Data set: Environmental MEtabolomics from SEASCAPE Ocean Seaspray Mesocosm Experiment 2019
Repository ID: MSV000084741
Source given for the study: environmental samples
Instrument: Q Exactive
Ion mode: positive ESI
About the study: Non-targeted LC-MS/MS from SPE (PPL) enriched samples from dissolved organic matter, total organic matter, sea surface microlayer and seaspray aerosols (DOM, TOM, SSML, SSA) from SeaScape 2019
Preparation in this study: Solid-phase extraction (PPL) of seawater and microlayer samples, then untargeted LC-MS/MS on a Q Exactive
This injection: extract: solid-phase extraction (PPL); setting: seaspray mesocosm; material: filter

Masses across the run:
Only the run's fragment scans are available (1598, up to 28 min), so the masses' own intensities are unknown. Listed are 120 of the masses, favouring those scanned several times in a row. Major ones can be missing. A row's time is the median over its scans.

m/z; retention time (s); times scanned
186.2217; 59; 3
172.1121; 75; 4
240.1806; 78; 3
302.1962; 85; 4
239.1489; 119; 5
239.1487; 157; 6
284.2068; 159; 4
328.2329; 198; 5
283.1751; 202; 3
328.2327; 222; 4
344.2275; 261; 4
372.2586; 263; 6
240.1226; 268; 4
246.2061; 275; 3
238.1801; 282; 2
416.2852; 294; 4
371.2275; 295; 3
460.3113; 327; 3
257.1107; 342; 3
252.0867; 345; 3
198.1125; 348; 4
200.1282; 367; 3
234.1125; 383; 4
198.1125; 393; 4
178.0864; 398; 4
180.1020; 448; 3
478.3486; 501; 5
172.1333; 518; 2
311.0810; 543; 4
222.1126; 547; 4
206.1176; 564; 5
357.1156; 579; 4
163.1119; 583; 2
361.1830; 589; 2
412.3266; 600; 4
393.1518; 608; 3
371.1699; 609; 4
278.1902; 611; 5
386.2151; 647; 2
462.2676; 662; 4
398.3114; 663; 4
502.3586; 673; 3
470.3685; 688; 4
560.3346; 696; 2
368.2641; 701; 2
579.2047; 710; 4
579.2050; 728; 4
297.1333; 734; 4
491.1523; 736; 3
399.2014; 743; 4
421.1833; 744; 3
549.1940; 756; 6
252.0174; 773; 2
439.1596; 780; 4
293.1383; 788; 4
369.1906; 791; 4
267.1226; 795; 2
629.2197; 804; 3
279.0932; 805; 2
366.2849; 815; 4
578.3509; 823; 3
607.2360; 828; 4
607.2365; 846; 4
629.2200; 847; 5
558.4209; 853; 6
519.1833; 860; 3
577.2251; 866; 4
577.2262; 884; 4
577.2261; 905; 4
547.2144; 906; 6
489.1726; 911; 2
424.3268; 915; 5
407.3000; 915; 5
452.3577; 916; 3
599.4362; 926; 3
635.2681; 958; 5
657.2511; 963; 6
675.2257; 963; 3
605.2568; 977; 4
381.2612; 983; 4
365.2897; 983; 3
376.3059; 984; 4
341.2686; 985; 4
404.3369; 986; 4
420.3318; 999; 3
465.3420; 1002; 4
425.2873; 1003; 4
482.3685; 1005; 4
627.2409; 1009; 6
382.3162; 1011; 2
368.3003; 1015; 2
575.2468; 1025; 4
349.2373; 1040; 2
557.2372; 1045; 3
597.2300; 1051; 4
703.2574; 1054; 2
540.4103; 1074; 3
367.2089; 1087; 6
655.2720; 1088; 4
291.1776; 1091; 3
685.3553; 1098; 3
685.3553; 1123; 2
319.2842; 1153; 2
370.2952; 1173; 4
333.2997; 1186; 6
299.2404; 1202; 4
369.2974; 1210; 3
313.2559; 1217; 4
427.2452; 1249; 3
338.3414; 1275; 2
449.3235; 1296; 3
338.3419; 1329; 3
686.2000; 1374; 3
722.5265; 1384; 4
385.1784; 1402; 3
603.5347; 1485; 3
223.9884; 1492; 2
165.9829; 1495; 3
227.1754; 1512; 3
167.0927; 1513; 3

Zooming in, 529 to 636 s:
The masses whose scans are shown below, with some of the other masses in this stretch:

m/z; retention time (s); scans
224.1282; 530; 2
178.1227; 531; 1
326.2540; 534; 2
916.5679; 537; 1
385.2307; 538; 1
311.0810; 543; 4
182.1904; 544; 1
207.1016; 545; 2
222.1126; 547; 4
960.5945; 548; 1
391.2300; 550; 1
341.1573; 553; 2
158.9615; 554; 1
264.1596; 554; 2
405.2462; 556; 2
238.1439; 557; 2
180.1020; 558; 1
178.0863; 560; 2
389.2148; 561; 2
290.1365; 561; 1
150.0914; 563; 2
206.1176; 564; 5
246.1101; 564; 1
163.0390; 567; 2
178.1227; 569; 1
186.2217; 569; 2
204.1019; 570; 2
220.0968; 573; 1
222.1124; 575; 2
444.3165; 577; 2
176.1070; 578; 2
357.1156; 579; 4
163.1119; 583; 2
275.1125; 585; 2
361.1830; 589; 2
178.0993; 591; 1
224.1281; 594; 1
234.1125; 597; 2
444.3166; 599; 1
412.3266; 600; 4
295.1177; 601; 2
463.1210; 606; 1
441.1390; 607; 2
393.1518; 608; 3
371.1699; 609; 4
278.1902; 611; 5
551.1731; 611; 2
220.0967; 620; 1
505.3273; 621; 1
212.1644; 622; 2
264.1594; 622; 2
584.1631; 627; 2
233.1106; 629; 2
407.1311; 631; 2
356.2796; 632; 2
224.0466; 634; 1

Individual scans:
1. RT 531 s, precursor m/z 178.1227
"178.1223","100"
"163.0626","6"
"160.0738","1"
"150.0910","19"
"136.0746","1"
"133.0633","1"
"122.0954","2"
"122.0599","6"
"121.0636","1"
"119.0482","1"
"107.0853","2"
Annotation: Composition C11H16NO+; not identified further. Another ion of the same compound would help confirm this. Confidence 0.98.

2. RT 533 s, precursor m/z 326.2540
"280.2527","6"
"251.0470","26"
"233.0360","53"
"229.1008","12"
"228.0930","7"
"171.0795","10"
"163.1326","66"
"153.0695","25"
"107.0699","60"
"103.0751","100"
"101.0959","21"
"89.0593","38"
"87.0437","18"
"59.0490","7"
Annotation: Peaks explained: 163.1326 C8H19O3+, 103.0751 C5H11O2+. Ion C15H36NO6+, likely [M+NH4]+ of C15H32O6; structure open. Confidence 0.77. Likely class: Organooxygen compounds.

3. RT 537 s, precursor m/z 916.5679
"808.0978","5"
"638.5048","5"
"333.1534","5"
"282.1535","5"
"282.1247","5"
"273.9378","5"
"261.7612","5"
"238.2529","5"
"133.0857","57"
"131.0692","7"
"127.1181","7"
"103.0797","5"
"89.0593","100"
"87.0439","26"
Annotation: Assigned product ions: 133.0857 C6H13O3+, 89.0593 C4H9O2+, 87.0439 C4H7O2+. [M+NH4]+ of C40H82O21, probably OCCOCCOCCOCCOCCOCCOCCOCCOCCOCCOCCOCCOCCOCCOCCOCCOCCOCCOCCOCCO. Confidence 0.73. Likely class: Organooxygen compounds.
Candidates for C40H82O21 [M+NH4]+, with the chance of each: OCCOCCOCCOCCOCCOCCOCCOCCOCCOCCOCCOCCOCCOCCOCCOCCOCCOCCOCCOCCO: 73%; other: 27%

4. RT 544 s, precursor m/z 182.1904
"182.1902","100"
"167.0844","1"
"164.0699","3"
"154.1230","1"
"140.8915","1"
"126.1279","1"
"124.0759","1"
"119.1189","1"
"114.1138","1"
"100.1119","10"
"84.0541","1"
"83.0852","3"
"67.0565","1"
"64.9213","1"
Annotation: Best ion formula, uncertain: C12H24N+. The call may need more than this one scan. Confidence 0.84.

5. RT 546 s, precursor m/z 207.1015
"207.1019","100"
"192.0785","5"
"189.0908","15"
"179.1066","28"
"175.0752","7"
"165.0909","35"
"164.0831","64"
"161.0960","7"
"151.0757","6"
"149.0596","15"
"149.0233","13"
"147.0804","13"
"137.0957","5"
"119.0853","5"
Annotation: Fragment formulas: 189.0908 C12H13O2+, 179.1066 C11H15O2+, 165.0909 C10H13O2+, 149.0596 C9H9O2+, 149.0233 C8H5O3+, 147.0804 C10H11O+. Composition C12H15O3+; not identified further. Confidence 1.00.

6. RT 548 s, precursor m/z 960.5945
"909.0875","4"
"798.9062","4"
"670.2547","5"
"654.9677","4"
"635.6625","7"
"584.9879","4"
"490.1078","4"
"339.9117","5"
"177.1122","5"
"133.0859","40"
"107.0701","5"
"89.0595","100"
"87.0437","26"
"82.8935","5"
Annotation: Assigned product ions: 133.0859 C6H13O3+, 89.0595 C4H9O2+, 87.0437 C4H7O2+. [M+NH4]+ of C42H86O22, probably OCCOCCOCCOCCOCCOCCOCCOCCOCCOCCOCCOCCOCCOCCOCCOCCOCCOCCOCCOCCOCCO. Confidence 0.74. Likely class: Organooxygen compounds.
Candidates for C42H86O22 [M+NH4]+, with the chance of each: OCCOCCOCCOCCOCCOCCOCCOCCOCCOCCOCCOCCOCCOCCOCCOCCOCCOCCOCCOCCOCCO: 74%; other: 26%

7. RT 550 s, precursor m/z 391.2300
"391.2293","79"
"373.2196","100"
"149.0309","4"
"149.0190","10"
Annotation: Neutral losses: H2O to 373.2196. Best ion formula, uncertain: C17H36NaO8+. Confidence 0.57.

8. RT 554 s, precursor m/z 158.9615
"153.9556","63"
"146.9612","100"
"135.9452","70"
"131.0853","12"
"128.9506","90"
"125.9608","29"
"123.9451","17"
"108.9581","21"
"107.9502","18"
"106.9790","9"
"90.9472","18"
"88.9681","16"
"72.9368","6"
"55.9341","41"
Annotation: Reads as salt cluster ion. Confidence 0.80.

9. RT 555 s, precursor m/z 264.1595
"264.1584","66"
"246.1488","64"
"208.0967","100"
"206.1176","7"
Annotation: Neutral losses: H2O to 246.1488, C4H8 to 208.0967. Assigned product ions: 246.1488 C15H20NO2+, 208.0967 C11H14NO3+. Ion C15H22NO3+, likely [M+H]+ of C15H21NO3; structure open. Confidence 0.85.

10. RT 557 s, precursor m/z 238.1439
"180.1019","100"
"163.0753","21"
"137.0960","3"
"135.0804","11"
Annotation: Assigned product ions: 180.1019 C10H14NO2+, 163.0753 C10H11O2+, 135.0804 C9H11O+. Composition C13H20NO3+; not identified further. Confidence 0.99.

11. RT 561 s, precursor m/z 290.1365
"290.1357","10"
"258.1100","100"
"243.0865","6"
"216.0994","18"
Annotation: Neutral losses: CH4O to 258.1100. Assigned ions: 258.1100 C13H17NNaO3+, 216.0994 C11H15NNaO2+. Best ion formula, uncertain: C14H21NNaO4+. Confidence 0.89.

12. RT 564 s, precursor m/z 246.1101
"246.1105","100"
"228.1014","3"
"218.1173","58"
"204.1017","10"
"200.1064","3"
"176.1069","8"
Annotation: Composition C12H17NNaO3+; not identified further. Another ion of the same compound would help confirm this.

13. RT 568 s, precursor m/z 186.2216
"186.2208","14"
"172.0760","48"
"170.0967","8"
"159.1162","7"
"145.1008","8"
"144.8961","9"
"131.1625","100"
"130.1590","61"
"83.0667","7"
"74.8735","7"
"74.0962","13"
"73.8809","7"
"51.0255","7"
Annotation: Neutral losses: C4H8 to 130.1590. Fragment formulas: 130.1590 C8H20N+, 74.0962 C4H12N+. Composition C12H28N+; not identified further.

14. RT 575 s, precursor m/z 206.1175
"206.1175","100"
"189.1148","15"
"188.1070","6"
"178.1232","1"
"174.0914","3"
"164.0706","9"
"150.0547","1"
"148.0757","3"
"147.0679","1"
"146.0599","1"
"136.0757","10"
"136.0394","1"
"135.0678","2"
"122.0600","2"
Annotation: Assigned product ions: 188.1070 C12H14NO+, 164.0706 C9H10NO2+, 136.0757 C8H10NO+. Composition C12H16NO2+; not identified further. Confidence 0.99.

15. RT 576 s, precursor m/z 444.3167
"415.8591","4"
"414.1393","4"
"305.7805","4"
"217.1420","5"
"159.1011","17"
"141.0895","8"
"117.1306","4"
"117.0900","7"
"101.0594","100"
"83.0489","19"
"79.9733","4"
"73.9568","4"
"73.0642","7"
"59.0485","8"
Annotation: Fragments with one fitting formula: 159.1011 C8H15O3+, 101.0594 C5H9O2+, 83.0489 C5H7O+, 73.0642 C4H9O+.

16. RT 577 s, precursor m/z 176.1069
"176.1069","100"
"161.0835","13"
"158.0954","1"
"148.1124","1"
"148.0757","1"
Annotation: Fragment formulas: 158.0954 C11H12N+, 148.1124 C10H14N+. Ion C11H14NO+, likely [M+H]+ of C11H13NO; structure open. Confidence 0.96.
Candidates, with the chance of each: P-Dimethylaminocinnamaldehyde, CN(C)c1ccc(C=CC=O)cc1 as [M+H]+: 5%; Methedrone, CNC(C)C(=O)c1ccc(OC)cc1 as [M+H-H2O]+: 5%; other: 90%

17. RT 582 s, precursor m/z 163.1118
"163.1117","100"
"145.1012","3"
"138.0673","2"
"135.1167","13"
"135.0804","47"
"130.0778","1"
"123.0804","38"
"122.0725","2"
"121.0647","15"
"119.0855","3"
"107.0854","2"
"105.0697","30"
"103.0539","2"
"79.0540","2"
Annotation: Fragment formulas: 135.0804 C9H11O+, 123.0804 C8H11O+, 121.0647 C8H9O+, 105.0697 C8H9+. Composition C11H15O+; not identified further. Confidence 1.00.

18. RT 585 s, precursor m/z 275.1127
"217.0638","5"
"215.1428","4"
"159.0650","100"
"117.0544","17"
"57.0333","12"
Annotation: Fragment formulas: 159.0650 C7H11O4+, 117.0544 C5H9O3+. Best ion formula, uncertain: C12H19O7+. Confidence 0.57.
Candidates for C12H18O7 [M+H]+, with the chance of each: 2,3-diacetyloxypropyl 4-oxopentanoate, CC(=O)CCC(=O)OCC(COC(C)=O)OC(C)=O: 9%; CC(=O)CCC(=O)OC(COC(C)=O)COC(C)=O (in silico): 8%; other: 83%

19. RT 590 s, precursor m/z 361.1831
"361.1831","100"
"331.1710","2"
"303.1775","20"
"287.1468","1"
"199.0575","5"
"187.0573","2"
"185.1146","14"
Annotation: Peaks explained: 303.1775 C13H28NaO6+, 199.0575 C7H12NaO5+, 185.1146 C8H18NaO3+. Ion C15H30NaO8+, likely [M+Na]+ of C15H30O8; structure open. Confidence 0.95.

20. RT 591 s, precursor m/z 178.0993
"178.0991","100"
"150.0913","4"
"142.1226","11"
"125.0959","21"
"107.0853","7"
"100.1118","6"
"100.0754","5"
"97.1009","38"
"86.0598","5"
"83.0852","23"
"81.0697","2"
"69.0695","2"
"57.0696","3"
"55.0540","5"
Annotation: Neutral losses: HCl to 142.1226. Assigned product ions: 142.1226 C8H16NO+, 97.1009 C7H13+, 83.0852 C6H11+. Tentatively 8-chlorooctanamide, NC(=O)CCCCCCCCl (C8H16ClNO, [M+H]+). Confidence 0.64. Likely class: Fatty Acyls.
Candidates for C8H16ClNO [M+H]+, with the chance of each: 8-chlorooctanamide, NC(=O)CCCCCCCCl: 64%; other: 36%

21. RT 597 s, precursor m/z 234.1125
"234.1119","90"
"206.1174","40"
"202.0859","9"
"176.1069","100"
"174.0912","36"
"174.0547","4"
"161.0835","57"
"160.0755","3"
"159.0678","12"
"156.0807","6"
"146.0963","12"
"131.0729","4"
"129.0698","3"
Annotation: Fragment formulas: 206.1174 C12H16NO2+, 202.0859 C12H12NO2+, 176.1069 C11H14NO+, 174.0912 C11H12NO+, 156.0807 C11H10N+, 146.0963 C10H12N+. Composition C13H16NO3+; not identified further. Confidence 1.00.

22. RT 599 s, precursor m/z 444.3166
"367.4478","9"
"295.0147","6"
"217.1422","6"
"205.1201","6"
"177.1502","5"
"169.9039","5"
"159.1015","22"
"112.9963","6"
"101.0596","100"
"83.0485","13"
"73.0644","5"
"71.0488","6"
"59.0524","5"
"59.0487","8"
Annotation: Assigned ions: 217.1422 C11H21O4+, 159.1015 C8H15O3+, 101.0596 C5H9O2+, 83.0485 C5H7O+, 71.0488 C4H7O+, 59.0487 C3H7O+. Ion C20H46NO9+, likely [M+NH4]+ of C20H42O9; structure open. Confidence 0.82. Likely class: Organooxygen compounds.

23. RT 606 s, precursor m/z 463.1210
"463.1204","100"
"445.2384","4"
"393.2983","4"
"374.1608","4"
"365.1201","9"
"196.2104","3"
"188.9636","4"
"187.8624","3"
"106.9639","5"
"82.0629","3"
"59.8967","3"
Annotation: Composition C20H24NaO11+; not identified further. Another ion of the same compound would help confirm this.

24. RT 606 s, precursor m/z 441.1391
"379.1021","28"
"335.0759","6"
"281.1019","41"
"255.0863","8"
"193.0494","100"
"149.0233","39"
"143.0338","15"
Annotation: Fragment formulas: 281.1019 C14H17O6+, 193.0494 C10H9O4+. Composition C20H25O11+; not identified further. Confidence 0.97.

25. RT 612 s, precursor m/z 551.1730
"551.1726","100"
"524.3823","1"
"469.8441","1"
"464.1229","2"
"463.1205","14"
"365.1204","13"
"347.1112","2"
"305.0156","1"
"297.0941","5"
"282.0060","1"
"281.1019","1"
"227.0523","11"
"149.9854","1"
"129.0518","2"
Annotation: Fragments: 463.1205 C20H24NaO11+, 365.1204 C16H22NaO8+, 227.0523 C8H12NaO6+. Ion C24H32NaO13+, likely [M+Na]+ of C24H32O13; structure open. Confidence 0.93.

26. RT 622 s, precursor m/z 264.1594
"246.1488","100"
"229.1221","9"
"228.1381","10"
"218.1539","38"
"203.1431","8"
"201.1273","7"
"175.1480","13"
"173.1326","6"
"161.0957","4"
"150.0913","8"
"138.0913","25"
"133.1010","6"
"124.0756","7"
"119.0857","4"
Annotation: Peaks explained: 246.1488 C15H20NO2+, 218.1539 C14H20NO+, 175.1480 C13H19+, 138.0913 C8H12NO+. Ion C15H22NO3+, likely [M+H]+ of C15H21NO3; structure open. Confidence 0.94.

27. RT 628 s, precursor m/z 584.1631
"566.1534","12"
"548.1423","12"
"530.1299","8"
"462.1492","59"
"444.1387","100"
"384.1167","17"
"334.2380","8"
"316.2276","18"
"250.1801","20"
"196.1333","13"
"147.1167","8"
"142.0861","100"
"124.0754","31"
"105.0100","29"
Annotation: Neutral losses: H2O to 566.1534, 2 H2O to 548.1423. Fragments with one fitting formula: 147.1167 C11H15+, 142.0861 C7H12NO2+, 124.0754 C7H10NO+.

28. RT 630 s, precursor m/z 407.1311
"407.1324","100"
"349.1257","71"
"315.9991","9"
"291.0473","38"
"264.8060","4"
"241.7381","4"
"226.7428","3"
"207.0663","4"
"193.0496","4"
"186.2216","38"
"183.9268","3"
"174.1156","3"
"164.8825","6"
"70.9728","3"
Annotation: Best ion formula, uncertain: C18H24NaO9+. This scan alone may not settle the call. Confidence 0.72.

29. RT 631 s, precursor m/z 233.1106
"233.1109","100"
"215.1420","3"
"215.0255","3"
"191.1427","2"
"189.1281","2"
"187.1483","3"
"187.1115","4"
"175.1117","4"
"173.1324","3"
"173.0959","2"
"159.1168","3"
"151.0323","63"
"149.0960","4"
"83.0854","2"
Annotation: Ion C13H17N2S+, likely [M+H]+ of C13H16N2S; structure open. This scan alone may not settle the call. Confidence 0.90.
Candidates for C13H16N2S [M+H]+, with the chance of each: N-Cyclohexyl-1,3-benzothiazol-2-amine, c1ccc2sc(NC3CCCCC3)nc2c1: 30%; other: 70%

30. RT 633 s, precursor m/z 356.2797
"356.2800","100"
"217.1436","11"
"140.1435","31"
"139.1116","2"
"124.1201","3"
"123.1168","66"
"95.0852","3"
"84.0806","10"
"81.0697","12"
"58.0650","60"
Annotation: Composition C20H38NO4+; not identified further. Confidence 1.00. Likely class: Fatty Acyls.

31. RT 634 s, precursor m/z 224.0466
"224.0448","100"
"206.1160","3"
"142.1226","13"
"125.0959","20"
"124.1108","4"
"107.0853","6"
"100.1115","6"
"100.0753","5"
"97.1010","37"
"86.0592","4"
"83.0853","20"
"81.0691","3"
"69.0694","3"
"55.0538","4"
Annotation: Fragments with one fitting formula: 107.0853 C8H11+, 69.0694 C5H9+, 55.0538 C4H7+.

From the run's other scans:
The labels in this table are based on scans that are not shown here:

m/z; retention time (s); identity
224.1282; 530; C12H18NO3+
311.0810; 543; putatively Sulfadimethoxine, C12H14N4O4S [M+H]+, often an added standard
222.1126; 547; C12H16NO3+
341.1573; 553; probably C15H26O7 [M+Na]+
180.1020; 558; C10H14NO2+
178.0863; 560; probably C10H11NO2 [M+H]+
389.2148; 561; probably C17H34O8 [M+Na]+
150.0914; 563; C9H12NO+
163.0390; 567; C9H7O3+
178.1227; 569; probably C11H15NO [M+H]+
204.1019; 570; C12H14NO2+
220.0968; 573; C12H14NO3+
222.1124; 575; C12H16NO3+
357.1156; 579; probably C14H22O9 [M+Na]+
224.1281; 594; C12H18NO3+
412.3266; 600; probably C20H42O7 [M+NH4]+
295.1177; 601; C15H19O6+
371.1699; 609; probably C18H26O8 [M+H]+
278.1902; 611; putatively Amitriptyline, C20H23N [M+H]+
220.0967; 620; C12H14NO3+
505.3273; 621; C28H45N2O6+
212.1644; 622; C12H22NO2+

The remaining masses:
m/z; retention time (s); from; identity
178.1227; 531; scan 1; probably C11H16NO+
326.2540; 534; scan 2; probably C15H32O6 [M+NH4]+
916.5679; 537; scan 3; likely OCCOCCOCCOCCOCCOCCOCCOCCOCCOCCOCCOCCOCCOCCOCCOCCOCCOCCOCCOCCO, C40H82O21 [M+NH4]+, usually a lab contaminant
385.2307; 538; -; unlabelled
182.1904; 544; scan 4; tentatively C12H24N+
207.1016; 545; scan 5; C12H15O3+
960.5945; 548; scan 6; likely OCCOCCOCCOCCOCCOCCOCCOCCOCCOCCOCCOCCOCCOCCOCCOCCOCCOCCOCCOCCOCCO, C42H86O22 [M+NH4]+, usually a lab contaminant
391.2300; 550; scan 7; tentatively C17H36NaO8+
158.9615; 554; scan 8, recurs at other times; probably a salt cluster ion (perhaps background, or a peak's tail)
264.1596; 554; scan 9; probably C15H21NO3 [M+H]+
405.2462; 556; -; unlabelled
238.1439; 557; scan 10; C13H20NO3+
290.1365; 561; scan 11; tentatively C14H21NNaO4+
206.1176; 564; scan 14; C12H16NO2+
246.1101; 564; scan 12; probably C12H17NNaO3+
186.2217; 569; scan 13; probably C12H28N+
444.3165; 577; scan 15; unlabelled
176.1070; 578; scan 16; probably C11H13NO [M+H]+
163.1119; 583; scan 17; C11H15O+
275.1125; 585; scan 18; tentatively C12H19O7+
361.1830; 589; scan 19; probably C15H30O8 [M+Na]+
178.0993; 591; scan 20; tentatively 8-chlorooctanamide, C8H16ClNO [M+H]+
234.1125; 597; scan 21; C13H16NO3+
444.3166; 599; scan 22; probably C20H42O9 [M+NH4]+
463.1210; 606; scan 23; probably C20H24NaO11+
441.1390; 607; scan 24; C20H25O11+
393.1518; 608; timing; probably [M+Na]+ of the molecule that gives 371.1699 (C18H26O8)
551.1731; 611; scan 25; probably C24H32O13 [M+Na]+
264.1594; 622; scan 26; probably C15H21NO3 [M+H]+
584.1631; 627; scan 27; unlabelled
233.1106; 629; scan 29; probably C13H16N2S [M+H]+
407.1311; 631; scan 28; tentatively C18H24NaO9+
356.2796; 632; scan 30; C20H38NO4+
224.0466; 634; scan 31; unlabelled

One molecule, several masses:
- At 609 s, 2 masses probably come from one molecule, C18H26O8: 371.1699 [M+H]+ and 393.1518 [M+Na]+.